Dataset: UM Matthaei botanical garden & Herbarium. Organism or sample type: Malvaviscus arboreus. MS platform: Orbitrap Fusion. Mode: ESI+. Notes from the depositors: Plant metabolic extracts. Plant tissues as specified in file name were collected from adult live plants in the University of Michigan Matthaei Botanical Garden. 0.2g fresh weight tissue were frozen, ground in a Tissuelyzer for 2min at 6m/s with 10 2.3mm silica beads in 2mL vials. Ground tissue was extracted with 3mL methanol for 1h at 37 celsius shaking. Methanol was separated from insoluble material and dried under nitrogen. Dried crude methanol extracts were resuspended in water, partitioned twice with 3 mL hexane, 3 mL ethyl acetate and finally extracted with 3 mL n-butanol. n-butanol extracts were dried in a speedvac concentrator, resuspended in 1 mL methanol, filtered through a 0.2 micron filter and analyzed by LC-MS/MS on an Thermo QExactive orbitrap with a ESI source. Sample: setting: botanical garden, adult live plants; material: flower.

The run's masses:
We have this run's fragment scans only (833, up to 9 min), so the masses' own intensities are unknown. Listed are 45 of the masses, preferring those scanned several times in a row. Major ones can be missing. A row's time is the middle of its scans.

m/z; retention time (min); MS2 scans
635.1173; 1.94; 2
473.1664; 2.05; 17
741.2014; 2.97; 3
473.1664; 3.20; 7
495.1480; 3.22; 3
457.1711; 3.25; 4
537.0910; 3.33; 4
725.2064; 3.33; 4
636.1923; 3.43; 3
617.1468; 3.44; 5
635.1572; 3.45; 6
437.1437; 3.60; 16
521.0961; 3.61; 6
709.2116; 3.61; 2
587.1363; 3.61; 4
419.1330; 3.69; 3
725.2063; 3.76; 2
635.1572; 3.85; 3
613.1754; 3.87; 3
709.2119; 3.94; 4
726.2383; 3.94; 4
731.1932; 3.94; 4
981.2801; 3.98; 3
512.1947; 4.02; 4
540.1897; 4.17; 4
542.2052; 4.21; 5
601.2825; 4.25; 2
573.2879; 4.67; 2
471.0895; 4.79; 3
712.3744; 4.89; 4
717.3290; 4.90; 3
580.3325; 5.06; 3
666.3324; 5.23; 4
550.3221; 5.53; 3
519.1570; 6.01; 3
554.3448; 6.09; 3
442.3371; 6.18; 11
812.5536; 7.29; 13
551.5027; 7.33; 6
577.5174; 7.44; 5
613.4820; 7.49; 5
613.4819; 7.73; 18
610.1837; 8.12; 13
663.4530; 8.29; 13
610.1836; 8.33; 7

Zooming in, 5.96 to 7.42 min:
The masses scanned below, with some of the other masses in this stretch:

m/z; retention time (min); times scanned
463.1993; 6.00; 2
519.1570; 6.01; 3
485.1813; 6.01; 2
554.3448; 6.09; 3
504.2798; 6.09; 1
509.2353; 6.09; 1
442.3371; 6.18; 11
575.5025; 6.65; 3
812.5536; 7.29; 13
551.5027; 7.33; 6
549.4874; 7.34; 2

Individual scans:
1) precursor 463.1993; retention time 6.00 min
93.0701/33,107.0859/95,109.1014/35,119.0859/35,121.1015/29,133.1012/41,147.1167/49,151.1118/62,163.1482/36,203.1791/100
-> Tentative formulas, best first: C21H35O9S+ 0.81. Under C21H35O9S+: fragment formulas: 203.1791 C15H23+, 163.1482 C12H19+, 151.1118 C10H15O+, 147.1167 C11H15+, 133.1012 C10H13+, 121.1015 C9H13+, 119.0859 C9H11+, 109.1014 C8H13+, 107.0859 C8H11+, 93.0701 C7H9+. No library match.

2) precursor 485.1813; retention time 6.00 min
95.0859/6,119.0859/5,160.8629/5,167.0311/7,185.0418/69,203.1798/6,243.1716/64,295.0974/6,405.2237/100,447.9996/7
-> Precursor loses SO3 to 405.2237. Low-mass fragments fit 95.0859 C7H11+. No confident formula. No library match.

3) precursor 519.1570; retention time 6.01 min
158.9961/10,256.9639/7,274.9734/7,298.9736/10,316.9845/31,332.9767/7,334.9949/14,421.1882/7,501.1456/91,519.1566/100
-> Precursor loses H2O to 501.1456. No confident formula. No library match.

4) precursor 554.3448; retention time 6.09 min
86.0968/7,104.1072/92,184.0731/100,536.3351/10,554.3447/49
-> Tentatively the lipid PC 18:0;O (C26H52NO9P, [M+H]+). Estimated probability 0.93.
Peaks: 86.0968 = C5H12N+ | 104.1072 = C5H14NO+ | 184.0731 = C5H15NO4P+ | 536.3351 = C26H51NO8P+ (H2O lost) | 554.3447 = precursor

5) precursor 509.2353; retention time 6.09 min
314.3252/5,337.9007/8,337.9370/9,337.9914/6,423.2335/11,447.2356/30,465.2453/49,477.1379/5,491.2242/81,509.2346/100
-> Ion C24H38NaO10+, likely [M+Na]+ of C24H38O10; structure open. Estimated probability 0.74.
Peaks: 447.2356 = C23H36NaO7+ (CH2O3 lost) | 465.2453 = C23H38NaO8+ (CO2 lost) | 491.2242 = C24H36NaO9+ (H2O lost) | 509.2346 = precursor

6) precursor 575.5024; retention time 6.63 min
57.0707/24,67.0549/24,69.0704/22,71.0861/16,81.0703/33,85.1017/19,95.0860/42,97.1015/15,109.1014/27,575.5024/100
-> Ion C37H67O4+, likely [M+H-H2O]+ of C37H68O5; structure open. Estimated probability 0.92. Class: Glycerolipids.
Peaks: 57.0707 = C4H9+ | 67.0549 = C5H7+ | 69.0704 = C5H9+ | 71.0861 = C5H11+ | 81.0703 = C6H9+ | 85.1017 = C6H13+ | 95.0860 = C7H11+ | 97.1015 = C7H13+ | 109.1014 = C8H13+ | 575.5024 = precursor

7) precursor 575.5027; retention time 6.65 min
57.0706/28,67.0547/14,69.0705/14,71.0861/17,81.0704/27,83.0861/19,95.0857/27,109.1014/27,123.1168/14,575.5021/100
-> Ion C37H67O4+, likely [M+H-H2O]+ of C37H68O5; structure open. Estimated probability 0.90. Class: Glycerolipids.
Peaks: 57.0706 = C4H9+ | 67.0547 = C5H7+ | 69.0705 = C5H9+ | 71.0861 = C5H11+ | 81.0704 = C6H9+ | 83.0861 = C6H11+ | 95.0857 = C7H11+ | 109.1014 = C8H13+ | 123.1168 = C9H15+ | 575.5021 = precursor

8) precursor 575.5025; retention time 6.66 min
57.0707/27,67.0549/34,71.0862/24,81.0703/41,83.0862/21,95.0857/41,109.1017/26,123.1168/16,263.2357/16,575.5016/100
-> Ion C37H67O4+, likely [M+H-H2O]+ of C37H68O5; structure open. Estimated probability 0.91. Class: Glycerolipids.
Peaks: 57.0707 = C4H9+ | 67.0549 = C5H7+ | 71.0862 = C5H11+ | 81.0703 = C6H9+ | 83.0862 = C6H11+ | 95.0857 = C7H11+ | 109.1017 = C8H13+ | 123.1168 = C9H15+ | 575.5016 = precursor

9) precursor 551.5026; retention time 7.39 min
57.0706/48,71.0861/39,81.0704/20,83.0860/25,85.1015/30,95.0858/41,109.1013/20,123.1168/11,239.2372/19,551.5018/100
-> The ion is C35H67O4+. Estimated probability 1.00. Class: Glycerolipids.
Peaks: 57.0706 = C4H9+ | 71.0861 = C5H11+ | 81.0704 = C6H9+ | 83.0860 = C6H11+ | 85.1015 = C6H13+ | 95.0858 = C7H11+ | 109.1013 = C8H13+ | 123.1168 = C9H15+ | 239.2372 = C16H31O+ | 551.5018 = precursor

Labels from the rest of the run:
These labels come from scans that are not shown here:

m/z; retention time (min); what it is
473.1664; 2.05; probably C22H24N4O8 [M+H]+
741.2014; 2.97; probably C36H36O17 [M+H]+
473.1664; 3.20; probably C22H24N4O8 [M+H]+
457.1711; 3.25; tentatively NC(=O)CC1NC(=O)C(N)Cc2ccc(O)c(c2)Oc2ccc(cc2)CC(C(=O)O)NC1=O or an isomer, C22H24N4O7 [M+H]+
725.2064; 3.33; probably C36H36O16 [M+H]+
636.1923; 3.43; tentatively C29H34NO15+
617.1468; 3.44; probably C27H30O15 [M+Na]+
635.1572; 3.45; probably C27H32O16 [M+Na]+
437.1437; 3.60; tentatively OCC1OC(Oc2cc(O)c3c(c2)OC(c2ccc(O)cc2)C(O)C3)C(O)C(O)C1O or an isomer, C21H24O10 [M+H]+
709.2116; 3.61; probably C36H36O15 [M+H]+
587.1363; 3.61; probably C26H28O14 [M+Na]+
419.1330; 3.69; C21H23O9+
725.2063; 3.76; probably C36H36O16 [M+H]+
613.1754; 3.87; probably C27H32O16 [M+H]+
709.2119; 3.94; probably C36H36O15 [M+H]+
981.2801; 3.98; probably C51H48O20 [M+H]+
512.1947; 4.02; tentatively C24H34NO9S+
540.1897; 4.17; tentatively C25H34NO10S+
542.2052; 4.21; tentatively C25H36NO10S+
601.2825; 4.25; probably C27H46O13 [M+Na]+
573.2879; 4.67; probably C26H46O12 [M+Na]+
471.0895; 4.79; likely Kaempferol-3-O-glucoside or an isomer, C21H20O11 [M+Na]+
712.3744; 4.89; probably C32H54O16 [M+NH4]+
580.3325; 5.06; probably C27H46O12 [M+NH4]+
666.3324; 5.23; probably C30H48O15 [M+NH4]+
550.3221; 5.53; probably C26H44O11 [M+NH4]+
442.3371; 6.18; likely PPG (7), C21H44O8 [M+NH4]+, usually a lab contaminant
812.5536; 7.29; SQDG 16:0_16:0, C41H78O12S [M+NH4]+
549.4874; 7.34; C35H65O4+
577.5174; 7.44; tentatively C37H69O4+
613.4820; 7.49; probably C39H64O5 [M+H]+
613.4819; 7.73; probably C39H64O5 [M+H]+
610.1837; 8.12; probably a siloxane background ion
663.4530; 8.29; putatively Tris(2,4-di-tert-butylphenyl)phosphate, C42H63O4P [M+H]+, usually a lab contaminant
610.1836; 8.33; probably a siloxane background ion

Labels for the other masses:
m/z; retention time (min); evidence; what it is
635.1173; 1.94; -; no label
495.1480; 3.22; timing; probably [M+Na]+ of the molecule that gives 473.1664 (C22H24N4O8)
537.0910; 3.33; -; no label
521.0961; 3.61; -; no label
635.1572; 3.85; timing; probably [M+Na]+ of the molecule that gives 613.1754 (C27H32O16)
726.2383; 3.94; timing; probably [M+NH4]+ of the molecule that gives 709.2119 (C36H36O15)
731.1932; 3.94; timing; probably [M+Na]+ of the molecule that gives 709.2119 (C36H36O15)
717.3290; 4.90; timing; probably [M+Na]+ of the molecule that gives 712.3744 (C32H54O16)
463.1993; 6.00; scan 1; no label
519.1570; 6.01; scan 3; no label
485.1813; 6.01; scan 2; no label
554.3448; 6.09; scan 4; tentatively PC 18:0;O, C26H52NO9P [M+H]+
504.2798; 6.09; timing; probably [M+NH4]+ of the molecule that gives 509.2353 (C24H38O10)
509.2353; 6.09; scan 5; probably C24H38O10 [M+Na]+
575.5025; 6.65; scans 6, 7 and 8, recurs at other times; probably C37H68O5 [M+H-H2O]+ (perhaps background, or a peak's tail)
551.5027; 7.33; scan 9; C35H67O4+

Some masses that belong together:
- At 3.20 min, 2 masses probably come from one molecule, C22H24N4O8: 473.1664 [M+H]+ and 495.1480 [M+Na]+.
- At 3.87 min, 2 masses probably come from one molecule, C27H32O16: 613.1754 [M+H]+ and 635.1572 [M+Na]+.
- At 3.94 min, 3 masses probably come from one molecule, C36H36O15: 709.2119 [M+H]+, 731.1932 [M+Na]+ and 726.2383 [M+NH4]+.
- At 4.89 min, 2 masses probably come from one molecule, C32H54O16: 712.3744 [M+NH4]+ and 717.3290 [M+Na]+.
- At 6.09 min, 2 masses probably come from one molecule, C24H38O10: 509.2353 [M+Na]+ and 504.2798 [M+NH4]+.